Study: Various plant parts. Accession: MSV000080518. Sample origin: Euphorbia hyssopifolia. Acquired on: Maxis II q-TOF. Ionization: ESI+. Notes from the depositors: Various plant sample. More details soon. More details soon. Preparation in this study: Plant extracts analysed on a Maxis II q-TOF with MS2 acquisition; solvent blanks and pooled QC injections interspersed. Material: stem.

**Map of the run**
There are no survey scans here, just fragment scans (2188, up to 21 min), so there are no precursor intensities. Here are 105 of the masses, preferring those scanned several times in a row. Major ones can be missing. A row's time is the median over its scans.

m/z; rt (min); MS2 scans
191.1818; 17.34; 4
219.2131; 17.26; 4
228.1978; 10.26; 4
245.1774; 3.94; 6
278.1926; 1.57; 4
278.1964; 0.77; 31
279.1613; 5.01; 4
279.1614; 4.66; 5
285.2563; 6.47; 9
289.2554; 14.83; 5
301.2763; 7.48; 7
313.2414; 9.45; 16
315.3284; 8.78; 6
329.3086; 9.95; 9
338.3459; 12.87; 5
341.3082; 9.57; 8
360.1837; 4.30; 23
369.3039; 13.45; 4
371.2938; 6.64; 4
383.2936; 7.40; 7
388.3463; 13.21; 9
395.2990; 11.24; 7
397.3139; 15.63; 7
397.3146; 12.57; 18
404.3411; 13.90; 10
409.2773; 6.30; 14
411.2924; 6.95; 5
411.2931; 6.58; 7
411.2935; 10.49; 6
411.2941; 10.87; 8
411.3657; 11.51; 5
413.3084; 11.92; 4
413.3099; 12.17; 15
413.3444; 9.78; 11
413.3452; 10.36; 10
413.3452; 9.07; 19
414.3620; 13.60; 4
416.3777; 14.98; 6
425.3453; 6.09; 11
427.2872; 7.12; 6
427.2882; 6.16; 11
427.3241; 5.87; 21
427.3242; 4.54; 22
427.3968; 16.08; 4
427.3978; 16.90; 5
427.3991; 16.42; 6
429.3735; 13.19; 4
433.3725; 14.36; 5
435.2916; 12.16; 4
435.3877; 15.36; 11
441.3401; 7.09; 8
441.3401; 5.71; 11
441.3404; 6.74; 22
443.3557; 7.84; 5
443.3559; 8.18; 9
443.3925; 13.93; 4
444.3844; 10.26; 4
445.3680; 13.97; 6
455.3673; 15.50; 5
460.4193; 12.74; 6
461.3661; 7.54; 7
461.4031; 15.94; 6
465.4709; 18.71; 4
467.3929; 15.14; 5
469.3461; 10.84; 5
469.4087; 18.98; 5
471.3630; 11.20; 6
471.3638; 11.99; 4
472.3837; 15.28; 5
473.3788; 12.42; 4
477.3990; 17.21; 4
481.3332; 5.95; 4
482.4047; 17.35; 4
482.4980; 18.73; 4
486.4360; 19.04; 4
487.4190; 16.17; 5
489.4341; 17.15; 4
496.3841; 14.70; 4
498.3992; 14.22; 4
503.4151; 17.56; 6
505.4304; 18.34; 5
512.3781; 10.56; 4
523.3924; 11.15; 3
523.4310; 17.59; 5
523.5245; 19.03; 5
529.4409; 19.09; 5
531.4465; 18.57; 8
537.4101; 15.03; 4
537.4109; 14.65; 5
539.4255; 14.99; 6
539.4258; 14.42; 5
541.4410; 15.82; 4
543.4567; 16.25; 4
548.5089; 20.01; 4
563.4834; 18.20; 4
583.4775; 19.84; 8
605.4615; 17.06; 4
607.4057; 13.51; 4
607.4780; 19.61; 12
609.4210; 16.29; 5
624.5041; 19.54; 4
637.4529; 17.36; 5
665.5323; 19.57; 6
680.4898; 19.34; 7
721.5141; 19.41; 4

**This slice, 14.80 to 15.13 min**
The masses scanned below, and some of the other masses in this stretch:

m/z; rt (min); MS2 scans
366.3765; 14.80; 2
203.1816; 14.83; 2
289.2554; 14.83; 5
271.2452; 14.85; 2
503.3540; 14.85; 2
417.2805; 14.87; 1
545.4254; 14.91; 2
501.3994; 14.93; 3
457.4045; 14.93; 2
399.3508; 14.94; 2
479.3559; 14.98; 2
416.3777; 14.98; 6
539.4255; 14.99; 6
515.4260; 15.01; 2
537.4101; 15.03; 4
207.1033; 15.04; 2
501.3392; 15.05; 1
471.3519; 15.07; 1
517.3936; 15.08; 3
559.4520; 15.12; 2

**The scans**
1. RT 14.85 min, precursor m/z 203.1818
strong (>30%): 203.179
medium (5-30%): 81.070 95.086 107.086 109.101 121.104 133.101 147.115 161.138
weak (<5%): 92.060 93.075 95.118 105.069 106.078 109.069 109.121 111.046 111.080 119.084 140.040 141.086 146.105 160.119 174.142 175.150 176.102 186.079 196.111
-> Ion formula C15H23+; adduct and structure open. (p = 1.00).
Annotated peaks:
- 203.179 C15H23+ precursor
- 175.150 C13H19+ (loss of C2H4)
- 133.101 C10H13+ (loss of C5H10)
- 119.084 C9H11+ (loss of C6H12)
- 109.101 C8H13+ (loss of C7H10)
- 107.086 C8H11+ (loss of C7H12)
- 105.069 C8H9+ (loss of C7H14)
- 95.086 C7H11+
- 81.070 C6H9+

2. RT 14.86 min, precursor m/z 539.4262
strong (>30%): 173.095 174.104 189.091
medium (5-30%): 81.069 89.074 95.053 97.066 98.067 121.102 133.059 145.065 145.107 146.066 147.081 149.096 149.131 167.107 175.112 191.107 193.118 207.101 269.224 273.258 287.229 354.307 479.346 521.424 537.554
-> Unknown.

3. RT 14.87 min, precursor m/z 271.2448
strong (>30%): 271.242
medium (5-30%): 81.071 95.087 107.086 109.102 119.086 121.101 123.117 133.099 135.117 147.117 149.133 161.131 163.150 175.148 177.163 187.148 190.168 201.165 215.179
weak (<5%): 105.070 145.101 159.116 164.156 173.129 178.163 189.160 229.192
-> Ion formula probably C20H31+. (p = 0.80).
Annotated peaks:
- 271.242 C20H31+ precursor
- 215.179 C16H23+ (loss of C4H8)
- 201.165 C15H21+ (loss of C5H10)
- 187.148 C14H19+ (loss of C6H12)
- 177.163 C13H21+ (loss of C7H10)
- 175.148 C13H19+ (loss of C7H12)
- 163.150 C12H19+
- 161.131 C12H17+
- 159.116 C12H15+
- 145.101 C11H13+
- 135.117 C10H15+
- 133.099 C10H13+
- 119.086 C9H11+
- 109.102 C8H13+
- 107.086 C8H11+
- 105.070 C8H9+
- 95.087 C7H11+
- 81.071 C6H9+

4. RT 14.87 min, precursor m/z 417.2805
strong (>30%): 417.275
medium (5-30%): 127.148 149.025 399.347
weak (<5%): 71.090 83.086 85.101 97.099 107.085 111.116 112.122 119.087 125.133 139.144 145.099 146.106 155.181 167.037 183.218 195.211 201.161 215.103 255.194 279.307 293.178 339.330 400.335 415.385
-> Small ions: 155.181 C11H23+, 127.148 C9H19+, 125.133 C9H17+, 111.116 C8H15+, 97.099 C7H13+, 85.101 C6H13+, 83.086 C6H11+.

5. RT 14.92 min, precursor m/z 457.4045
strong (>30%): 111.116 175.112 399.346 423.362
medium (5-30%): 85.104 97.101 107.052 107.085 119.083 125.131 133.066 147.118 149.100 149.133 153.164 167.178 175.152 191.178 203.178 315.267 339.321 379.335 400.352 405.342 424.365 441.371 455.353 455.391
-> Ion formula probably C26H53N2O4+. This ion alone may not settle the call. (p = 0.80).
Annotated peaks:
- 441.371 C25H49N2O4+ (loss of CH4)
- 423.362 C25H47N2O3+
- 399.346 C24H47O4+ (loss of C2H6N2)
- 379.335 C23H43N2O2+
- 315.267 C17H35N2O3+
- 191.178 C14H23+
- 175.112 C12H15O+
- 167.178 C12H23+
- 153.164 C11H21+
- 133.066 C9H9O+
- 125.131 C9H17+
- 119.083 C4H11N2O2+
- 111.116 C8H15+
- 107.085 C8H11+
- 97.101 C7H13+

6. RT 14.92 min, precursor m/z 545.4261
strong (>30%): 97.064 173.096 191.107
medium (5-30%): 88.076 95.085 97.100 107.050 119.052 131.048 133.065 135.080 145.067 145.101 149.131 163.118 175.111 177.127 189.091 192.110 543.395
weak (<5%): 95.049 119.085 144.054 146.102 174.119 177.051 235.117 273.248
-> Small ions: 97.100 C7H13+, 88.076 C4H10NO+.

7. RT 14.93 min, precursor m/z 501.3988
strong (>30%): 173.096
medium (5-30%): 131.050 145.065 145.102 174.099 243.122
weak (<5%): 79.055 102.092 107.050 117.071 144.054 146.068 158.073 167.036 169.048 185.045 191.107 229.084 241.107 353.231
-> Ion formula probably C32H53O4+. This scan alone may not settle the call. (p = 0.70).
Annotated peaks:
- 173.096 C12H13O+
- 145.102 C11H13+
- 145.065 C10H9O+
- 131.050 C9H7O+
- 79.055 C6H7+

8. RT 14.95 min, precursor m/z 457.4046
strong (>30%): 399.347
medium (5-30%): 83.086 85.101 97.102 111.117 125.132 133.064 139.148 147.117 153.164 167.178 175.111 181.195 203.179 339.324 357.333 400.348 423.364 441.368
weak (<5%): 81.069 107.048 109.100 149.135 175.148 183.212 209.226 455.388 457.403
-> Small ions: 167.178 C12H23+, 153.164 C11H21+, 139.148 C10H19+, 125.132 C9H17+, 111.117 C8H15+, 97.102 C7H13+, 85.101 C6H13+, 83.086 C6H11+.

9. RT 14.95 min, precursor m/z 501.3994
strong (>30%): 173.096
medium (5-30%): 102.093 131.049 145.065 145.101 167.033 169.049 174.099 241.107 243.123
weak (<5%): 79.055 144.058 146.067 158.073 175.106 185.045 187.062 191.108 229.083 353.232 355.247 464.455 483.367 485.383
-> Ion formula probably C32H53O4+. This scan alone may not settle the call. (p = 0.72).
Annotated peaks:
- 173.096 C12H13O+
- 169.049 C8H9O4+
- 167.033 C8H7O4+
- 145.101 C11H13+
- 145.065 C10H9O+
- 131.049 C9H7O+

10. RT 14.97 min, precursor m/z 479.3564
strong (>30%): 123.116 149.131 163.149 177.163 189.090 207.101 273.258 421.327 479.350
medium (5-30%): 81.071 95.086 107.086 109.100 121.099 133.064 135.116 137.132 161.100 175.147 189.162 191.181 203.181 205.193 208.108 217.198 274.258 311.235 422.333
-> Likely formula C32H46O3 ([M+H]+, ion C32H47O3+). (p = 0.79).
Annotated peaks:
- 479.350 C32H47O3+ precursor
- 311.235 C22H31O+
- 273.258 C20H33+
- 217.198 C16H25+
- 207.101 C12H15O3+
- 205.193 C15H25+
- 203.181 C15H23+
- 191.181 C14H23+
- 189.162 C14H21+
- 189.090 C12H13O2+
- 177.163 C13H21+
- 175.147 C13H19+
- 163.149 C12H19+
- 137.132 C10H17+
- 135.116 C10H15+
- 133.064 C9H9O+
- 109.100 C8H13+
- 107.086 C8H11+
- 95.086 C7H11+
- 81.071 C6H9+

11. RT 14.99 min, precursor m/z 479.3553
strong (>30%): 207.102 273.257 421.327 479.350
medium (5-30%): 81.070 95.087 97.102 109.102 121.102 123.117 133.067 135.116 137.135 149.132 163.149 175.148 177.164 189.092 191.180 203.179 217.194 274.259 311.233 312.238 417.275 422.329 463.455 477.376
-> Likely formula C32H46O3 ([M+H]+, ion C32H47O3+). (p = 0.78).
Annotated peaks:
- 479.350 C32H47O3+ precursor
- 417.275 C29H37O2+
- 273.257 C20H33+
- 217.194 C16H25+
- 207.102 C12H15O3+
- 203.179 C15H23+
- 191.180 C14H23+
- 189.092 C12H13O2+
- 177.164 C13H21+
- 175.148 C13H19+
- 163.149 C12H19+
- 135.116 C10H15+
- 109.102 C8H13+
- 97.102 C7H13+
- 95.087 C7H11+
- 81.070 C6H9+

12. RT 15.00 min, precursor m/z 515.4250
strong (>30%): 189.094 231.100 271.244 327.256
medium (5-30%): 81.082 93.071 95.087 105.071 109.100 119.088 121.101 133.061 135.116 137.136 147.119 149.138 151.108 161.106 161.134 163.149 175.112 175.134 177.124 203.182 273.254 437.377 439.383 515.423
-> Losses from the precursor: C6H6 to 437.377. Small ions: 163.149 C12H19+, 95.087 C7H11+, 93.071 C7H9+. Formula candidates: C29H59N2O3S+ 0.13.

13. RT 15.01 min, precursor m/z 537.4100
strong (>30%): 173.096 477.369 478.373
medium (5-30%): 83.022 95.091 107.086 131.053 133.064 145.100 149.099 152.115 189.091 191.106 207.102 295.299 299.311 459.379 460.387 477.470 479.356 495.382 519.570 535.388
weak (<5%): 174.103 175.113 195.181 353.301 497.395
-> Ion formula probably C32H57O6+. This scan alone may not settle the call. Much of the strong signal is not assigned to this ion.

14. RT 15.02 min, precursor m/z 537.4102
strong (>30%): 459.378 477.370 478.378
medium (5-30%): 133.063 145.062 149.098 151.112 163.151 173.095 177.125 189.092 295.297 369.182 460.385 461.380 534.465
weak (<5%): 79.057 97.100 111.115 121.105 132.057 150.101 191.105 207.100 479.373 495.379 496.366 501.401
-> Ion formula probably C32H57O6+. This scan alone may not settle the call. Much of the strong signal is not assigned to this ion.

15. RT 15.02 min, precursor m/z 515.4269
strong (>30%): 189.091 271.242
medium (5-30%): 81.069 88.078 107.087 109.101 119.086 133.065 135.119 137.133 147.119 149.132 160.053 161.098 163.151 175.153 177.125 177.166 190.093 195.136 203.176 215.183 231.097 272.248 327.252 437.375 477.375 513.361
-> Small ions: 107.087 C8H11+.

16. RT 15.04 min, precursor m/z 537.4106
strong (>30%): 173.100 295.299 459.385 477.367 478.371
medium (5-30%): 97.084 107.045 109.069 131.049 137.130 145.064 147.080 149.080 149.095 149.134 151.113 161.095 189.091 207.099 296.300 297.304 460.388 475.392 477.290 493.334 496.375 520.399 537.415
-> Ion formula probably C32H57O6+. This scan alone may not settle the call. (p = 0.76).
Annotated peaks:
- 537.415 C32H57O6+ precursor
- 459.385 C30H51O3+ (loss of C2H6O3)
- 295.299 C20H39O+
- 207.099 C12H15O3+
- 189.091 C12H13O2+
- 161.095 C11H13O+
- 151.113 C10H15O+
- 149.095 C10H13O+
- 149.080 C6H13O4+
- 147.080 C10H11O+
- 145.064 C10H9O+
- 131.049 C9H7O+

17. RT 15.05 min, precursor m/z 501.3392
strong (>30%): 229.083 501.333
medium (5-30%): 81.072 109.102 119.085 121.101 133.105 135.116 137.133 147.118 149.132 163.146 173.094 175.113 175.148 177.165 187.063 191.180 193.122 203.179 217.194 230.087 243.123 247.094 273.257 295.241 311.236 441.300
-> Elutes with scan 10, and the two masses fit one molecule, C32H46O3, as [M+H]+ there and [M+Na]+ here. Without that clue: Small ions: 137.133 C10H17+, 109.102 C8H13+.

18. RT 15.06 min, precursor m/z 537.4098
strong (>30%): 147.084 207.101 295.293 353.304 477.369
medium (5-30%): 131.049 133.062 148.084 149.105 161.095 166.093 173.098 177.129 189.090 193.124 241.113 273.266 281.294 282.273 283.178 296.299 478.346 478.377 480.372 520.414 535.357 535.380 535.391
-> Ion formula probably C32H57O6+. This scan alone may not settle the call. Much of the strong signal is not assigned to this ion.

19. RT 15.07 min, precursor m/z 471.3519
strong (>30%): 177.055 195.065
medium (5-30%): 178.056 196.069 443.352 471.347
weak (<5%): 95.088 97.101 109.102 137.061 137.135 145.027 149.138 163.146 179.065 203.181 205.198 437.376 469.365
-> Ion formula probably C30H47O4+. (p = 0.71).
Annotated peaks:
- 471.347 C30H47O4+ precursor
- 443.352 C29H47O3+ (loss of CO)
- 195.065 C10H11O4+
- 177.055 C10H9O3+
- 145.027 C9H5O2+

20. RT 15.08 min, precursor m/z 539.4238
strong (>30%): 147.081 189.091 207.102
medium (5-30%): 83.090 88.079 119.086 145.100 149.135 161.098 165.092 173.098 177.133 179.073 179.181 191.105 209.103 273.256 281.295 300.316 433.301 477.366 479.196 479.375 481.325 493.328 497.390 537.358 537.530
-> No confident match or formula.

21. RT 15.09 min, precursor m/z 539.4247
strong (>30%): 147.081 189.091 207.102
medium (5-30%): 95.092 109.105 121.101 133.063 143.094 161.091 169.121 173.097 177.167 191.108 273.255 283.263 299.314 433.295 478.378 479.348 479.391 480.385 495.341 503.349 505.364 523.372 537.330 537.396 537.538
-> Small ions: 161.091 C6H13N2O3+.

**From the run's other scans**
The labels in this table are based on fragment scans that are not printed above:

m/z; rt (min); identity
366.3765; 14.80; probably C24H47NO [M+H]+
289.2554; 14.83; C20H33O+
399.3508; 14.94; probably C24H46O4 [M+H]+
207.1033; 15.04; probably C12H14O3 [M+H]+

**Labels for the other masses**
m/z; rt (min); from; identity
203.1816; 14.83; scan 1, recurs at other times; C15H23+ (perhaps background, or a peak's tail)
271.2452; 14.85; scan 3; tentatively C20H31+
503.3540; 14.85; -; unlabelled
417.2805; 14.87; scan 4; unlabelled
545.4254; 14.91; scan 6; unlabelled
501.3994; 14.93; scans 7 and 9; tentatively C32H53O4+
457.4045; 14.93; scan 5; tentatively C26H53N2O4+
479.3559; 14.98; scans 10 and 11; probably C32H46O3 [M+H]+
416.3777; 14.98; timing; probably [M+NH4]+ of the molecule that gives 399.3508 (C24H46O4)
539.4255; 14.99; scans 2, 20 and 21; unlabelled
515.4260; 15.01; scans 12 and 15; unlabelled
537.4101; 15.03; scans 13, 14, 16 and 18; tentatively C32H57O6+ (the spectrum may be mixed)
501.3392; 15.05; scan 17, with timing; probably [M+Na]+ of the molecule that gives 479.3559 (C32H46O3)
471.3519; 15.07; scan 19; tentatively C30H47O4+
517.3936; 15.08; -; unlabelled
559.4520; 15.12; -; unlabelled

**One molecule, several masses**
- At 14.94 min, 2 masses probably come from one molecule, C24H46O4: 399.3508 [M+H]+ and 416.3777 [M+NH4]+.
- At 14.98 min, 2 masses probably come from one molecule, C32H46O3: 479.3559 [M+H]+ and 501.3392 [M+Na]+.